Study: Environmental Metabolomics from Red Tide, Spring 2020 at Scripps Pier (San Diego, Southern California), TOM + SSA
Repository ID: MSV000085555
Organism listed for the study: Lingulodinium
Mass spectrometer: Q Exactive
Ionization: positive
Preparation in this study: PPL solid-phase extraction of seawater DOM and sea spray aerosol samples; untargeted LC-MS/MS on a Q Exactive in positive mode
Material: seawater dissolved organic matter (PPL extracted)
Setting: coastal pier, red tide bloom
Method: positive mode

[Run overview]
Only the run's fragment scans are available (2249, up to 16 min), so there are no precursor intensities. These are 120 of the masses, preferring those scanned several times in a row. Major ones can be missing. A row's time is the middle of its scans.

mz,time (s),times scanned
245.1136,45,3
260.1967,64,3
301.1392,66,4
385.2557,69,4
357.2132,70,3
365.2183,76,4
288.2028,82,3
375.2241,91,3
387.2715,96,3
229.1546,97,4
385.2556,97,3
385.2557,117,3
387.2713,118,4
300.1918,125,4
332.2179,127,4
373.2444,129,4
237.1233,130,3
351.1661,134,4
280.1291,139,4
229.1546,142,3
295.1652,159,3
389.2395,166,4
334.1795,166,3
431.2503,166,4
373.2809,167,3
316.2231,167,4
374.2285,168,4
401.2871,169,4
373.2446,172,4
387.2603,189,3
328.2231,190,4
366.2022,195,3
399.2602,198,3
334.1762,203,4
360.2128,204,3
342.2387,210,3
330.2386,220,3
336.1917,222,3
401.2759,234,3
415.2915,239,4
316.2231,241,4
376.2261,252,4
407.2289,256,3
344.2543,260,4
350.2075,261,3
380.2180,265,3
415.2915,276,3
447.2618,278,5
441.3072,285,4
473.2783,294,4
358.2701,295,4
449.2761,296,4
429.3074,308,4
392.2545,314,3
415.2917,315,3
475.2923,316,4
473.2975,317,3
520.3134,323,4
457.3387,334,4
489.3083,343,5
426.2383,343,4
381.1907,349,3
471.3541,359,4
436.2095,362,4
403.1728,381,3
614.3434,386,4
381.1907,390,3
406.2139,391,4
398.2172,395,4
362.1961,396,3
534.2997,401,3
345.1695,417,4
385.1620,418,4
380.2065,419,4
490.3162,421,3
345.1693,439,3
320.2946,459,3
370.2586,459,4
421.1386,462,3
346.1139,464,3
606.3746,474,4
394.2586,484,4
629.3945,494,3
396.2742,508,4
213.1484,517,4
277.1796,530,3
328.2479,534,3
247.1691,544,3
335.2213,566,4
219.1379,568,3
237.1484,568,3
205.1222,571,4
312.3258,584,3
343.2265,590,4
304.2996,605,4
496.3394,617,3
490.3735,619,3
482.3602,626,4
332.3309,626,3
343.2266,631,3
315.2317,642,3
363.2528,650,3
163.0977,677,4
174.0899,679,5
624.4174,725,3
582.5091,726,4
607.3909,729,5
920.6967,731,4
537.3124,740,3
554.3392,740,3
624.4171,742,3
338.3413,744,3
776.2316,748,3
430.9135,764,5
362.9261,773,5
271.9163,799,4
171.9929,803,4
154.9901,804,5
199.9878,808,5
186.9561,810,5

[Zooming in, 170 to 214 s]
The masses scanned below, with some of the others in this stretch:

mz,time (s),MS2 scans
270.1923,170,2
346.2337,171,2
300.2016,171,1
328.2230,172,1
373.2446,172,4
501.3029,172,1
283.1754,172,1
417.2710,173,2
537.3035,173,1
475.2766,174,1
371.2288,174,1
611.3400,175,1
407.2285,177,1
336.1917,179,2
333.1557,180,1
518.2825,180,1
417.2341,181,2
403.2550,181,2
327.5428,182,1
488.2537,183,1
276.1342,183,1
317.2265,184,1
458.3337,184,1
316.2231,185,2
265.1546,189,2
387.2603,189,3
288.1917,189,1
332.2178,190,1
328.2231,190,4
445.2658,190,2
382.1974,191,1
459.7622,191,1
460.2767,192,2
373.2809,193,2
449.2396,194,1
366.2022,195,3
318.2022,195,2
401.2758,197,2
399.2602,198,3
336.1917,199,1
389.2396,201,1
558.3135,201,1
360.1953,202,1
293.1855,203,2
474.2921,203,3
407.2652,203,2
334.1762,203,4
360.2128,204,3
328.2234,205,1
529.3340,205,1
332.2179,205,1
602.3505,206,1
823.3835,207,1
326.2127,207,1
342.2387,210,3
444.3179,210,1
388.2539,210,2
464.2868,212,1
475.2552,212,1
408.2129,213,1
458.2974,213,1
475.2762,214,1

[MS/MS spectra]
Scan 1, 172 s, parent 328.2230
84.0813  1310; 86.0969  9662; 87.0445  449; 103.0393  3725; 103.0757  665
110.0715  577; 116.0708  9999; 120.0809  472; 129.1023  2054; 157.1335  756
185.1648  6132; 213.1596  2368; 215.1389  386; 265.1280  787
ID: [M+H]+ of C16H29N3O4; a weak lead is Ile-Val-Pro, CCC(C)C(N)C(=O)NC(C(=O)N1CCCC1C(=O)O)C(C)C or something close to it.
Assigned peaks:
m/z 213.1596 C11H21N2O2+ (C5H9NO2 lost)
m/z 185.1648 C10H21N2O+ (C6H9NO3 lost)
m/z 157.1335 C8H17N2O+ (C8H13NO3 lost)
m/z 116.0708 C5H10NO2+
m/z 110.0715 C5H8N3+
m/z 103.0757 C5H11O2+
m/z 103.0393 C4H7O3+
m/z 87.0445 C4H7O2+
m/z 86.0969 C5H12N+
m/z 84.0813 C5H10N+

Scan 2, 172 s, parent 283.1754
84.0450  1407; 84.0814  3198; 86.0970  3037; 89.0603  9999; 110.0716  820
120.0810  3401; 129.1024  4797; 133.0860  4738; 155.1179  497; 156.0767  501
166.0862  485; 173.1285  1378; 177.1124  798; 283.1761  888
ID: Small ions: 173.1285 C8H17N2O2+, 156.0767 C6H10N3O2+, 133.0860 C6H13O3+, 110.0716 C5H8N3+, 89.0603 C4H9O2+, 86.0970 C5H12N+, 84.0814 C5H10N+, 84.0450 C4H6NO+. Formula: undetermined. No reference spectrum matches.

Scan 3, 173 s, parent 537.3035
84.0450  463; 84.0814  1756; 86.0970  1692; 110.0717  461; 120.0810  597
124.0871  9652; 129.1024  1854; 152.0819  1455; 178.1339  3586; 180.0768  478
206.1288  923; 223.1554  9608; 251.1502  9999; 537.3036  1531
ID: Small ions: 152.0819 C7H10N3O+, 124.0871 C6H10N3+, 86.0970 C5H12N+, 84.0814 C5H10N+. Formula: undetermined. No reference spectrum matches.

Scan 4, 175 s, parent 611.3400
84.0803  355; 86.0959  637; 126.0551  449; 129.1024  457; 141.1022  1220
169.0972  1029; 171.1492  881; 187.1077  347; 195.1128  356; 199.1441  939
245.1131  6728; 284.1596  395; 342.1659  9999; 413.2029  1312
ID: Small ions: 171.1492 C9H19N2O+, 169.0972 C8H13N2O2+, 141.1022 C7H13N2O+. Ranked ion formulas (unconfirmed): C28H47N6O9+, score 0.11. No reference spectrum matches.

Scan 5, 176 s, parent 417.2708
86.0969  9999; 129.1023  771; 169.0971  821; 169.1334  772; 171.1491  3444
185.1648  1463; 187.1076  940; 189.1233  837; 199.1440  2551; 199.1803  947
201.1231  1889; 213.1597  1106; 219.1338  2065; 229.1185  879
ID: Ion C19H37N4O6+, likely [M+H]+ of C19H36N4O6; structure open.
Assigned peaks:
m/z 229.1185 C10H17N2O4+ (C9H20N2O2 lost)
m/z 219.1338 C9H19N2O4+ (C10H18N2O2 lost)
m/z 213.1597 C11H21N2O2+
m/z 201.1231 C9H17N2O3+
m/z 199.1803 C11H23N2O+
m/z 199.1440 C10H19N2O2+
m/z 189.1233 C8H17N2O3+
m/z 187.1076 C8H15N2O3+
m/z 185.1648 C10H21N2O+
m/z 171.1491 C9H19N2O+
m/z 169.1334 C9H17N2O+
m/z 169.0971 C8H13N2O2+
m/z 86.0969 C5H12N+

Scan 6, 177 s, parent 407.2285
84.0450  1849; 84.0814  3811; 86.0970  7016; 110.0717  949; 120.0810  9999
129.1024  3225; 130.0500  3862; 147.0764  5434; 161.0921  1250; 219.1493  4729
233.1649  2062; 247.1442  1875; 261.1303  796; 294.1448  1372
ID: [M+H]+ of C20H30N4O5; a weak lead is Leu-Phe-Gln, CC(C)CC(N)C(=O)NC(Cc1ccccc1)C(=O)NC(CCC(N)=O)C(=O)O or something close to it. Likely class: Polypeptides.
Possible structures for C20H30N4O5 [M+H]+ (probability):
Leu-Phe-Gln, CC(C)CC(N)C(=O)NC(Cc1ccccc1)C(=O)NC(CCC(N)=O)C(=O)O: 0.20
Ile-Phe-Gln, CCC(C)C(N)C(=O)NC(Cc1ccccc1)C(=O)NC(CCC(N)=O)C(=O)O: 0.18
none of these: 0.62
Assigned peaks:
m/z 294.1448 C14H20N3O4+ (C6H11NO lost)
m/z 247.1442 C14H19N2O2+ (C6H12N2O3 lost)
m/z 233.1649 C14H21N2O+ (C6H10N2O4 lost)
m/z 219.1493 C13H19N2O+ (C7H12N2O4 lost)
m/z 161.0921 C6H13N2O3+
m/z 147.0764 C5H11N2O3+
m/z 130.0500 C5H8NO3+
m/z 110.0717 C5H8N3+
m/z 86.0970 C5H12N+
m/z 84.0814 C5H10N+
m/z 84.0450 C4H6NO+

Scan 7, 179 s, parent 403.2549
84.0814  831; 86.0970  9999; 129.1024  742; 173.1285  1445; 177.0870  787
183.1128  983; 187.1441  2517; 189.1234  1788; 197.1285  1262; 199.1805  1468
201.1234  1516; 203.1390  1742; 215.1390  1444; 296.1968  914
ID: Best ion formula, uncertain: C18H35N4O6+.
Assigned peaks:
m/z 296.1968 C15H26N3O3+ (C3H9NO3 lost)
m/z 215.1390 C10H19N2O3+ (C8H16N2O3 lost)
m/z 203.1390 C9H19N2O3+
m/z 201.1234 C9H17N2O3+
m/z 199.1805 C11H23N2O+
m/z 197.1285 C10H17N2O2+
m/z 189.1234 C8H17N2O3+
m/z 187.1441 C9H19N2O2+
m/z 183.1128 C9H15N2O2+
m/z 177.0870 C6H13N2O4+
m/z 173.1285 C8H17N2O2+
m/z 86.0970 C5H12N+
m/z 84.0814 C5H10N+

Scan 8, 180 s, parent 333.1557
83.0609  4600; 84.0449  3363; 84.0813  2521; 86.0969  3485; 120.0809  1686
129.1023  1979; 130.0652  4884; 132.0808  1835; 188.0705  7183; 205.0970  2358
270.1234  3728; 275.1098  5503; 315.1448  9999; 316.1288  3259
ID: [M+H]+ of C16H20N4O4; a weak lead is Glutaminyl-tryptophan, NC(=O)CCC(N)C(=O)NC(Cc1c[nH]c2ccccc12)C(=O)O or something close to it. Likely class: Carboxylic acids and derivatives.
Assigned peaks:
m/z 316.1288 C16H18N3O4+ (NH3 lost)
m/z 315.1448 C16H19N4O3+ (H2O lost)
m/z 270.1234 C15H16N3O2+ (CH5NO2 lost)
m/z 205.0970 C11H13N2O2+ (C5H8N2O2 lost)
m/z 188.0705 C11H10NO2+ (C5H11N3O2 lost)
m/z 132.0808 C9H10N+
m/z 130.0652 C9H8N+
m/z 86.0969 C5H12N+
m/z 84.0813 C5H10N+
m/z 84.0449 C4H6NO+
m/z 83.0609 C4H7N2+

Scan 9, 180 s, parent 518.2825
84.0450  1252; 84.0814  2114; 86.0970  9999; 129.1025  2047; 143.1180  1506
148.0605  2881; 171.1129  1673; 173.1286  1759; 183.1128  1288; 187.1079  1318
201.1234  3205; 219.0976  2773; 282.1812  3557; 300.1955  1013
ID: Small ions: 173.1286 C8H17N2O2+, 171.1129 C8H15N2O2+, 148.0605 C5H10NO4+, 143.1180 C7H15N2O+, 86.0970 C5H12N+, 84.0814 C5H10N+, 84.0450 C4H6NO+. Formula: undetermined. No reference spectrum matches.

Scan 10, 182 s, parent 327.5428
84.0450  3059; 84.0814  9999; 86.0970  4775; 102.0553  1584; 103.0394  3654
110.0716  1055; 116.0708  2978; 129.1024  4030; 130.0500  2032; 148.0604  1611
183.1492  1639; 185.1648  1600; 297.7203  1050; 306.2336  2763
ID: Small ions: 116.0708 C5H10NO2+, 110.0716 C5H8N3+, 103.0394 C4H7O3+, 102.0553 C4H8NO2+, 86.0970 C5H12N+, 84.0814 C5H10N+, 84.0450 C4H6NO+. Formula: undetermined. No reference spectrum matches.

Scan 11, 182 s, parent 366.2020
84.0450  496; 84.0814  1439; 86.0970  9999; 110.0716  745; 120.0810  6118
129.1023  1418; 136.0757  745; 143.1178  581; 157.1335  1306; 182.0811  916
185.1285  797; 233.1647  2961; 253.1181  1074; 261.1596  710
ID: [M+H]+ of C18H27N3O5; a weak lead is Phe-Leu-Ser, CC(C)CC(NC(=O)C(N)Cc1ccccc1)C(=O)NC(CO)C(=O)O or something close to it. Likely class: Polypeptides.
Possible structures for C18H27N3O5 [M+H]+ (probability):
Phe-Ile-Ser, CCC(C)C(NC(=O)C(N)Cc1ccccc1)C(=O)NC(CO)C(=O)O: 0.17
Phe-Leu-Ser, CC(C)CC(NC(=O)C(N)Cc1ccccc1)C(=O)NC(CO)C(=O)O: 0.17
Leu-Phe-Ser, CC(C)CC(N)C(=O)NC(Cc1ccccc1)C(=O)NC(CO)C(=O)O: 0.03
none of these: 0.63
Assigned peaks:
m/z 261.1596 C15H21N2O2+ (C3H7NO3 lost)
m/z 253.1181 C12H17N2O4+ (C6H11NO lost)
m/z 233.1647 C14H21N2O+ (C4H7NO4 lost)
m/z 185.1285 C9H17N2O2+ (C9H11NO3 lost)
m/z 182.0811 C9H12NO3+ (C9H16N2O2 lost)
m/z 157.1335 C8H17N2O+
m/z 143.1178 C7H15N2O+
m/z 136.0757 C8H10NO+
m/z 110.0716 C5H8N3+
m/z 86.0970 C5H12N+
m/z 84.0814 C5H10N+
m/z 84.0450 C4H6NO+

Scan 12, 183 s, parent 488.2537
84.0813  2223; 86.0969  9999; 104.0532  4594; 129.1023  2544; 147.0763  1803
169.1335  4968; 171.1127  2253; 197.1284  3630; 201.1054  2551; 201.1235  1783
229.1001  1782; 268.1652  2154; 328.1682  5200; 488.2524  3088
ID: Small ions: 171.1127 C8H15N2O2+, 169.1335 C9H17N2O+, 147.0763 C5H11N2O3+, 86.0969 C5H12N+, 84.0813 C5H10N+. Ranked ion formulas (unconfirmed): C21H38N5O6S+, score 0.10. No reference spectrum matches.

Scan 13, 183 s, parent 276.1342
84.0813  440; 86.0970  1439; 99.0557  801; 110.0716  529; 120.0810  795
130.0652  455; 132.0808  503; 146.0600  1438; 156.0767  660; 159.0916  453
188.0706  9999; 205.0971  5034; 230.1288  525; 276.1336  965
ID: [M+H]+ of C14H17N3O3; probably Alanyl-tryptophan, CC(N)C(=O)NC(Cc1c[nH]c2ccccc12)C(=O)O or a near isomer. Likely class: Carboxylic acids and derivatives.
Assigned peaks:
m/z 276.1336 precursor
m/z 230.1288 C13H16N3O+ (CH2O2 lost)
m/z 205.0971 C11H13N2O2+ (C3H5NO lost)
m/z 188.0706 C11H10NO2+ (C3H8N2O lost)
m/z 159.0916 C10H11N2+ (C4H7NO3 lost)
m/z 156.0767 C6H10N3O2+ (C8H8O lost)
m/z 146.0600 C9H8NO+ (C5H10N2O2 lost)
m/z 132.0808 C9H10N+ (C5H8N2O3 lost)
m/z 130.0652 C9H8N+ (C5H10N2O3 lost)
m/z 110.0716 C5H8N3+ (C9H10O3 lost)
m/z 99.0557 C4H7N2O+ (C10H11NO2 lost)
m/z 86.0970 C5H12N+ (C9H6N2O3 lost)
m/z 84.0813 C5H10N+ (C9H8N2O3 lost)

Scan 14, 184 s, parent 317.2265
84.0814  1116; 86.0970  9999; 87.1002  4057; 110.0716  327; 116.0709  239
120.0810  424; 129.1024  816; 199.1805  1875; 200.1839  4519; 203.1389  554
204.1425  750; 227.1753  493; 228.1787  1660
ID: Ion C15H30N3O4+, likely [M+H]+ of C15H29N3O4; structure open. What was isolated is the M+1 isotope of that ion.

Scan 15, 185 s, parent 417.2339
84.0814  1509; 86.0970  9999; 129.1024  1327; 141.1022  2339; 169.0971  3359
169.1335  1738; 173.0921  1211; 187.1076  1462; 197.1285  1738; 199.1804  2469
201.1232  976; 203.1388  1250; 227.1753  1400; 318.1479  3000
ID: Ion C18H33N4O7+, likely [M+H]+ of C18H32N4O7; structure open. Likely class: Polypeptides.
Assigned peaks:
m/z 227.1753 C12H23N2O2+ (C6H10N2O5 lost)
m/z 203.1388 C9H19N2O3+
m/z 201.1232 C9H17N2O3+
m/z 199.1804 C11H23N2O+
m/z 197.1285 C10H17N2O2+
m/z 187.1076 C8H15N2O3+
m/z 173.0921 C7H13N2O3+
m/z 169.1335 C9H17N2O+
m/z 169.0971 C8H13N2O2+
m/z 141.1022 C7H13N2O+
m/z 86.0970 C5H12N+
m/z 84.0814 C5H10N+

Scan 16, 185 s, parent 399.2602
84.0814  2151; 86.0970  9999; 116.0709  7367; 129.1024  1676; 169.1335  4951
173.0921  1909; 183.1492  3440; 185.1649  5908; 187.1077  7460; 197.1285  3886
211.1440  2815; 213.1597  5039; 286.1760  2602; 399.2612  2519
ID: [M+H]+ of C19H34N4O5; a weak lead is CCC(C)C(N)C(=O)NC(C)C(=O)NC(C(=O)N1CCCC1C(=O)O)C(C)C or something close to it. Likely class: Polypeptides.
Assigned peaks:
m/z 399.2612 precursor
m/z 286.1760 C13H24N3O4+ (C6H11NO lost)
m/z 213.1597 C11H21N2O2+ (C8H14N2O3 lost)
m/z 211.1440 C11H19N2O2+ (C8H16N2O3 lost)
m/z 197.1285 C10H17N2O2+
m/z 187.1077 C8H15N2O3+
m/z 185.1649 C10H21N2O+
m/z 183.1492 C10H19N2O+
m/z 173.0921 C7H13N2O3+
m/z 169.1335 C9H17N2O+
m/z 116.0709 C5H10NO2+
m/z 86.0970 C5H12N+
m/z 84.0814 C5H10N+

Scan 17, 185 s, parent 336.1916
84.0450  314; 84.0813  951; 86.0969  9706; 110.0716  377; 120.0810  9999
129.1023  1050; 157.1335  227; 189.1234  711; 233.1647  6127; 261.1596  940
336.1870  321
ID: [M+H]+ of C17H25N3O4; a weak lead is Leu-Phe-Gly, CC(C)CC(N)C(=O)NC(Cc1ccccc1)C(=O)NCC(=O)O or something close to it. Likely class: Polypeptides.
Possible structures for C17H25N3O4 [M+H]+ (probability):
Leu-Phe-Gly, CC(C)CC(N)C(=O)NC(Cc1ccccc1)C(=O)NCC(=O)O: 0.38
Ile-Phe-Gly, CCC(C)C(N)C(=O)NC(Cc1ccccc1)C(=O)NCC(=O)O: 0.07
none of these: 0.55
Assigned peaks:
m/z 261.1596 C15H21N2O2+ (C2H5NO2 lost)
m/z 233.1647 C14H21N2O+ (C3H5NO3 lost)
m/z 189.1234 C8H17N2O3+ (C9H9NO lost)
m/z 86.0969 C5H12N+
m/z 84.0813 C5H10N+

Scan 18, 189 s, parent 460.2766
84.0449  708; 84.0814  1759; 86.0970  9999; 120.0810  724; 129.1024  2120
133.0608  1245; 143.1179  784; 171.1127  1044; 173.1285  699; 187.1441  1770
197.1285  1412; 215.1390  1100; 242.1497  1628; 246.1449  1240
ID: Ion C20H38N5O7+, likely [M+H]+ of C20H37N5O7; structure open.
Assigned peaks:
m/z 246.1449 C10H20N3O4+
m/z 242.1497 C11H20N3O3+
m/z 215.1390 C10H19N2O3+
m/z 197.1285 C10H17N2O2+
m/z 187.1441 C9H19N2O2+
m/z 173.1285 C8H17N2O2+
m/z 171.1127 C8H15N2O2+
m/z 143.1179 C7H15N2O+
m/z 133.0608 C4H9N2O3+
m/z 86.0970 C5H12N+
m/z 84.0814 C5H10N+
m/z 84.0449 C4H6NO+

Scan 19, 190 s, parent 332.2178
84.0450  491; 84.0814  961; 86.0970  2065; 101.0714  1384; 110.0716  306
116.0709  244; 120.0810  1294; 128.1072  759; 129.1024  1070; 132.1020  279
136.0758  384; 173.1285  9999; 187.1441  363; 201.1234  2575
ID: Ion C15H30N3O5+, likely [M+H]+ of C15H29N3O5; structure open.
Possible structures for C15H29N3O5 [M+H]+ (probability):
Thr-Val-Leu, CC(C)CC(NC(=O)C(NC(=O)C(N)C(C)O)C(C)C)C(=O)O: 0.21
Thr-Val-Ile, CCC(C)C(NC(=O)C(NC(=O)C(N)C(C)O)C(C)C)C(=O)O: 0.09
none of these: 0.70
Assigned peaks:
m/z 201.1234 C9H17N2O3+ (C6H13NO2 lost)
m/z 173.1285 C8H17N2O2+ (C7H13NO3 lost)
m/z 128.1072 C7H14NO+
m/z 101.0714 C4H9N2O+
m/z 86.0970 C5H12N+
m/z 84.0814 C5H10N+
m/z 84.0450 C4H6NO+

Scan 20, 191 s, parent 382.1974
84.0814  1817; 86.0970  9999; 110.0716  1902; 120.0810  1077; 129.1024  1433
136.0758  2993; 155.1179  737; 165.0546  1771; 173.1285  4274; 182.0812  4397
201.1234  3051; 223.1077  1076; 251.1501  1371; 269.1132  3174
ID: [M+H]+ of C18H27N3O6; a weak lead is Ile-Ser-Tyr, CCC(C)C(N)C(=O)NC(CO)C(=O)NC(Cc1ccc(O)cc1)C(=O)O or something close to it. Likely class: Polypeptides.
Assigned peaks:
m/z 269.1132 C12H17N2O5+ (C6H11NO lost)
m/z 251.1501 C11H23O6+ (C7H5N3 lost)
m/z 223.1077 C11H15N2O3+ (C7H13NO3 lost)
m/z 201.1234 C9H17N2O3+ (C9H11NO3 lost)
m/z 182.0812 C9H12NO3+
m/z 173.1285 C8H17N2O2+
m/z 165.0546 C9H9O3+
m/z 155.1179 C8H15N2O+
m/z 136.0758 C8H10NO+
m/z 110.0716 C5H8N3+
m/z 86.0970 C5H12N+
m/z 84.0814 C5H10N+

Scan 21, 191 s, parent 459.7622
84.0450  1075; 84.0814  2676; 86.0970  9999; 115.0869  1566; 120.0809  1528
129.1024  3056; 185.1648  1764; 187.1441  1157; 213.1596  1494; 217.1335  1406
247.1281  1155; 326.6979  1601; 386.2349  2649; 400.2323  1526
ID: Small ions: 115.0869 C5H11N2O+, 86.0970 C5H12N+, 84.0814 C5H10N+, 84.0450 C4H6NO+. Formula: undetermined. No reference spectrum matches.

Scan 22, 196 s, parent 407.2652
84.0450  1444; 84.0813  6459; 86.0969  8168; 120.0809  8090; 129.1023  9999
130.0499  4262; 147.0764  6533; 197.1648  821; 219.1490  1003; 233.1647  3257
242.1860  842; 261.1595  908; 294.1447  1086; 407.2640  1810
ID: [M+H]+ of C21H34N4O4; a weak lead is Lys-Leu-Phe, CC(C)CC(NC(=O)C(N)CCCCN)C(=O)NC(Cc1ccccc1)C(=O)O or something close to it. Likely class: Polypeptides.
Possible structures for C21H34N4O4 [M+H]+ (probability):
Lys-Leu-Phe, CC(C)CC(NC(=O)C(N)CCCCN)C(=O)NC(Cc1ccccc1)C(=O)O: 0.20
none of these: 0.80
Assigned peaks:
m/z 407.2640 precursor
m/z 294.1447 C14H20N3O4+ (C7H15N lost)
m/z 261.1595 C15H21N2O2+ (C6H14N2O2 lost)
m/z 242.1860 C12H24N3O2+ (C9H11NO2 lost)
m/z 233.1647 C14H21N2O+ (C7H14N2O3 lost)
m/z 219.1490 C13H19N2O+ (C8H16N2O3 lost)
m/z 197.1648 C11H21N2O+
m/z 147.0764 C5H11N2O3+
m/z 130.0499 C5H8NO3+
m/z 86.0969 C5H12N+
m/z 84.0813 C5H10N+
m/z 84.0450 C4H6NO+

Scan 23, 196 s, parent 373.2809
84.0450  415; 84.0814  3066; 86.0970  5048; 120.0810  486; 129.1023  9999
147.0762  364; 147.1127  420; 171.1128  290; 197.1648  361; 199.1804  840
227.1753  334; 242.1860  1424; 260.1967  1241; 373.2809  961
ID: [M+H]+ of C18H36N4O4; a weak lead is Lys-Ile-Leu, CCC(C)C(NC(=O)C(N)CCCCN)C(=O)NC(CC(C)C)C(=O)O or something close to it. Likely class: Polypeptides.
Assigned peaks:
m/z 373.2809 precursor
m/z 260.1967 C12H26N3O3+ (C6H11NO lost)
m/z 242.1860 C12H24N3O2+ (C6H13NO2 lost)
m/z 199.1804 C11H23N2O+ (C7H14N2O3 lost)
m/z 147.1127 C6H15N2O2+
m/z 86.0970 C5H12N+
m/z 84.0814 C5H10N+
m/z 84.0450 C4H6NO+

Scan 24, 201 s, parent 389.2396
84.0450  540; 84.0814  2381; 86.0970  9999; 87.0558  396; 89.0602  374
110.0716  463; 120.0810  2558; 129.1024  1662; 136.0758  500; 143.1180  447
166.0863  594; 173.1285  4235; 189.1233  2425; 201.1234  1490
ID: Ion C17H33N4O6+, likely [M+H]+ of C17H32N4O6; structure open. Likely class: Polypeptides.
Assigned peaks:
m/z 201.1234 C9H17N2O3+ (C8H16N2O3 lost)
m/z 189.1233 C8H17N2O3+
m/z 173.1285 C8H17N2O2+
m/z 166.0863 C9H12NO2+
m/z 143.1180 C7H15N2O+
m/z 136.0758 C8H10NO+
m/z 110.0716 C5H8N3+
m/z 86.0970 C5H12N+
m/z 84.0814 C5H10N+
m/z 84.0450 C4H6NO+

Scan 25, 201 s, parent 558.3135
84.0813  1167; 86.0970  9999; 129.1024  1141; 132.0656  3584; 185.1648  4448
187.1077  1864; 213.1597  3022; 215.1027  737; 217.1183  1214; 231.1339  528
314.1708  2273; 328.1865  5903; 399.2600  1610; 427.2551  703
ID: Small ions: 132.0656 C5H10NO3+, 86.0970 C5H12N+, 84.0813 C5H10N+. Formula: undetermined. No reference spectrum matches.

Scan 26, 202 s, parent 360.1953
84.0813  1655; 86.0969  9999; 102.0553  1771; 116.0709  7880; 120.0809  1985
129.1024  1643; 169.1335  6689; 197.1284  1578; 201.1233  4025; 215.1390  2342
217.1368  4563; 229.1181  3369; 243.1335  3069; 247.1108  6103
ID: Best ion formula, uncertain: C16H30N3O4S+. Likely class: Carboxylic acids and derivatives.
Possible structures for C16H29N3O4S [M+H]+ (probability):
Leu-Met-Pro, CSCCC(NC(=O)C(N)CC(C)C)C(=O)N1CCCC1C(=O)O: 0.14
Ile-Met-Pro, CCC(C)C(N)C(=O)NC(CCSC)C(=O)N1CCCC1C(=O)O: 0.09
Met-Leu-Pro, CSCCC(N)C(=O)NC(CC(C)C)C(=O)N1CCCC1C(=O)O: 0.05
Met-Ile-Pro, CCC(C)C(NC(=O)C(N)CCSC)C(=O)N1CCCC1C(=O)O: 0.05
none of these: 0.67
Assigned peaks:
m/z 247.1108 C10H19N2O3S+ (C6H11NO lost)
m/z 243.1335 C11H19N2O4+ (C5H11NS lost)
m/z 229.1181 C10H17N2O4+ (C6H13NS lost)
m/z 217.1368 C10H21N2OS+ (C6H9NO3 lost)
m/z 215.1390 C10H19N2O3+ (C6H11NOS lost)
m/z 201.1233 C9H17N2O3+ (C7H13NOS lost)
m/z 197.1284 C10H17N2O2+ (C6H13NO2S lost)
m/z 169.1335 C9H17N2O+ (C7H13NO3S lost)
m/z 116.0709 C5H10NO2+
m/z 102.0553 C4H8NO2+
m/z 86.0969 C5H12N+
m/z 84.0813 C5H10N+

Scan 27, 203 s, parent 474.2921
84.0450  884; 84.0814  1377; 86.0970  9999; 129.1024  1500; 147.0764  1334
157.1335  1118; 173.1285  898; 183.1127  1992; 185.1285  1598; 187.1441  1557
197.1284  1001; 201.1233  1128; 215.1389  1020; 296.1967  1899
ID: Ion C21H40N5O7+, likely [M+H]+ of C21H39N5O7; structure open.
Assigned peaks:
m/z 296.1967 C15H26N3O3+ (C6H14N2O4 lost)
m/z 215.1389 C10H19N2O3+
m/z 201.1233 C9H17N2O3+
m/z 197.1284 C10H17N2O2+
m/z 187.1441 C9H19N2O2+
m/z 185.1285 C9H17N2O2+
m/z 183.1127 C9H15N2O2+
m/z 173.1285 C8H17N2O2+
m/z 157.1335 C8H17N2O+
m/z 147.0764 C5H11N2O3+
m/z 86.0970 C5H12N+
m/z 84.0814 C5H10N+
m/z 84.0450 C4H6NO+

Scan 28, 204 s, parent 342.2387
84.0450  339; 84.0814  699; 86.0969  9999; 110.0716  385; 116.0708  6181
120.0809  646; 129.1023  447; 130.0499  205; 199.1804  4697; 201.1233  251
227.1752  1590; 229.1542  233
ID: [M+H]+ of C17H31N3O4; a weak lead is Ile-Ile-Pro, CCC(C)C(N)C(=O)NC(C(=O)N1CCCC1C(=O)O)C(C)CC or something close to it. Likely class: Carboxylic acids and derivatives.
Possible structures for C17H31N3O4 [M+H]+ (probability):
Ile-Ile-Pro, CCC(C)C(N)C(=O)NC(C(=O)N1CCCC1C(=O)O)C(C)CC: 0.25
Ile-Leu-Pro, CCC(C)C(N)C(=O)NC(CC(C)C)C(=O)N1CCCC1C(=O)O: 0.08
Leu-Ile-Pro, CCC(C)C(NC(=O)C(N)CC(C)C)C(=O)N1CCCC1C(=O)O: 0.05
Leu-Leu-Pro, CC(C)CC(N)C(=O)NC(CC(C)C)C(=O)N1CCCC1C(=O)O: 0.05
none of these: 0.57
Assigned peaks:
m/z 227.1752 C12H23N2O2+ (C5H9NO2 lost)
m/z 199.1804 C11H23N2O+ (C6H9NO3 lost)
m/z 116.0708 C5H10NO2+
m/z 86.0969 C5H12N+
m/z 84.0814 C5H10N+

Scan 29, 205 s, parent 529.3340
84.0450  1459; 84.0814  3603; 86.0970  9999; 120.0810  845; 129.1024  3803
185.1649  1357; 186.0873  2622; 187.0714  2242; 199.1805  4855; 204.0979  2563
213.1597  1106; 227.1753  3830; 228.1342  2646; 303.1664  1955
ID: Best ion formula, uncertain: C24H45N6O7+. Another ion of the same compound would help confirm this.
Assigned peaks:
m/z 303.1664 C12H23N4O5+
m/z 228.1342 C10H18N3O3+
m/z 227.1753 C12H23N2O2+
m/z 213.1597 C11H21N2O2+
m/z 204.0979 C7H14N3O4+
m/z 199.1805 C11H23N2O+
m/z 187.0714 C7H11N2O4+
m/z 186.0873 C7H12N3O3+
m/z 185.1649 C10H21N2O+
m/z 86.0970 C5H12N+
m/z 84.0814 C5H10N+
m/z 84.0450 C4H6NO+

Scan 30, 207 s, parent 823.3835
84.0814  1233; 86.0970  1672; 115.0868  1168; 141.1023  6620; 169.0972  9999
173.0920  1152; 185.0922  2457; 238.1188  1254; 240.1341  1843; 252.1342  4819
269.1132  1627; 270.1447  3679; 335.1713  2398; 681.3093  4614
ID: Small ions: 173.0920 C7H13N2O3+, 169.0972 C8H13N2O2+, 141.1023 C7H13N2O+, 115.0868 C5H11N2O+, 86.0970 C5H12N+. Formula: undetermined. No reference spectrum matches.

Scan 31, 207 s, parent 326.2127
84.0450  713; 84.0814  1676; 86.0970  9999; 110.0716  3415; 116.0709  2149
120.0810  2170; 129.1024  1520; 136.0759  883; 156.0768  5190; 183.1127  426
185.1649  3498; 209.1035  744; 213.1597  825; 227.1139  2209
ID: Small ions: 136.0759 C8H10NO+, 116.0709 C5H10NO2+, 110.0716 C5H8N3+, 86.0970 C5H12N+, 84.0814 C5H10N+, 84.0450 C4H6NO+. Formula: undetermined. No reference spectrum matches.

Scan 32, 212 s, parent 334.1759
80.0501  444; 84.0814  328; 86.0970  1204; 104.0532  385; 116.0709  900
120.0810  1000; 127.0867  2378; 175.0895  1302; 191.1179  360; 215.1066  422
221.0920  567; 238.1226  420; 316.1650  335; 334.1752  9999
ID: [M+H]+ of C17H23N3O4; a weak lead is Ala-Pro-Phe, CC(N)C(=O)N1CCCC1C(=O)NC(Cc1ccccc1)C(=O)O or something close to it. A better scan would help confirm this.
Assigned peaks:
m/z 334.1752 precursor
m/z 238.1226 C16H16NO+
m/z 221.0920 C11H13N2O3+ (C6H11NO lost)
m/z 215.1066 C14H15O2+ (C3H9N3O2 lost)
m/z 191.1179 C11H15N2O+ (C6H9NO3 lost)
m/z 127.0867 C6H11N2O+
m/z 116.0709 C5H10NO2+
m/z 86.0970 C5H12N+
m/z 84.0814 C5H10N+
m/z 80.0501 C5H6N+

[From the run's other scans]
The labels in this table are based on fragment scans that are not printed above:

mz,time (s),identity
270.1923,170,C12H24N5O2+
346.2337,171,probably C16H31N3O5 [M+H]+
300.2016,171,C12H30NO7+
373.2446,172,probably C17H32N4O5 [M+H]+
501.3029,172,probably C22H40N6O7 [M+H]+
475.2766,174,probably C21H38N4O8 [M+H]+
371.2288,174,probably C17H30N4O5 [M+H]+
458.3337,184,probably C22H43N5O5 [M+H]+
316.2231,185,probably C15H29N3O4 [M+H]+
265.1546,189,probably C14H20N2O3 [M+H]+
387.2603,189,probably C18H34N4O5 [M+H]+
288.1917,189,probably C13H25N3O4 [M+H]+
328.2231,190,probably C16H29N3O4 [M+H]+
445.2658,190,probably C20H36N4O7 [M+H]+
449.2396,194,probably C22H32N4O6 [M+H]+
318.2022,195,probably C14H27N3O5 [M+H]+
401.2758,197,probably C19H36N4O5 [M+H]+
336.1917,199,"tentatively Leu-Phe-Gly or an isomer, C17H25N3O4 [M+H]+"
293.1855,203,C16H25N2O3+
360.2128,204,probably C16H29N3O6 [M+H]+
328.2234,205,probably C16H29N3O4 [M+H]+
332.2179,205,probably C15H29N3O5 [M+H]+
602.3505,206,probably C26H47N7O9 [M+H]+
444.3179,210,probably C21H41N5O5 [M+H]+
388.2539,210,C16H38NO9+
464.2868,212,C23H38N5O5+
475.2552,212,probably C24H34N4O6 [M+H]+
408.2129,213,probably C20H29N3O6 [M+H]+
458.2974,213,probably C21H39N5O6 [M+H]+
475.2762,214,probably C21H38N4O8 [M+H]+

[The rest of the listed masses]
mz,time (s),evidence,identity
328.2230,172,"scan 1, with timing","tentatively Ile-Val-Pro or an isomer, C16H29N3O4 [M+H]+, though it may just be [M+H-H2O]+ of the molecule that gives 346.2337 (C16H31N3O5)"
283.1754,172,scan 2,unknown
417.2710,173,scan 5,probably C19H36N4O6 [M+H]+
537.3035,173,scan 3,unknown
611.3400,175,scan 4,unknown
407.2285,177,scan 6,"tentatively Leu-Phe-Gln or an isomer, C20H30N4O5 [M+H]+"
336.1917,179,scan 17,"tentatively Leu-Phe-Gly or an isomer, C17H25N3O4 [M+H]+"
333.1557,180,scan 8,"tentatively Glutaminyl-tryptophan or an isomer, C16H20N4O4 [M+H]+"
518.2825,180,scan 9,unknown
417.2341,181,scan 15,probably C18H32N4O7 [M+H]+
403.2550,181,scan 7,tentatively C18H35N4O6+
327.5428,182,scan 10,unknown
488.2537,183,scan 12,unknown
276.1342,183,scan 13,"likely Alanyl-tryptophan or an isomer, C14H17N3O3 [M+H]+"
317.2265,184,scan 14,perhaps an isotope peak of C15H30N3O4+
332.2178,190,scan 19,probably C15H29N3O5 [M+H]+
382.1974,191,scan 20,"tentatively Ile-Ser-Tyr or an isomer, C18H27N3O6 [M+H]+"
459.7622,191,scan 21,unknown
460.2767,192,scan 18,probably C20H37N5O7 [M+H]+
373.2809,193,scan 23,"tentatively Lys-Ile-Leu or an isomer, C18H36N4O4 [M+H]+"
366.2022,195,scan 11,"tentatively Phe-Leu-Ser or an isomer, C18H27N3O5 [M+H]+"
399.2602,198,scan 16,"tentatively CCC(C)C(N)C(=O)NC(C)C(=O)NC(C(=O)N1CCCC1C(=O)O)C(C)C or an isomer, C19H34N4O5 [M+H]+"
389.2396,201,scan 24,probably C17H32N4O6 [M+H]+
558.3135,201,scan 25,unknown
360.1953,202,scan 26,tentatively C16H30N3O4S+
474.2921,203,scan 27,probably C21H39N5O7 [M+H]+
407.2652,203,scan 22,"tentatively Lys-Leu-Phe or an isomer, C21H34N4O4 [M+H]+"
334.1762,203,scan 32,"tentatively Ala-Pro-Phe or an isomer, C17H23N3O4 [M+H]+"
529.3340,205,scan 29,tentatively C24H45N6O7+
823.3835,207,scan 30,unknown
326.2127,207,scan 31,unknown
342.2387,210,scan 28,"tentatively Ile-Ile-Pro or an isomer, C17H31N3O4 [M+H]+"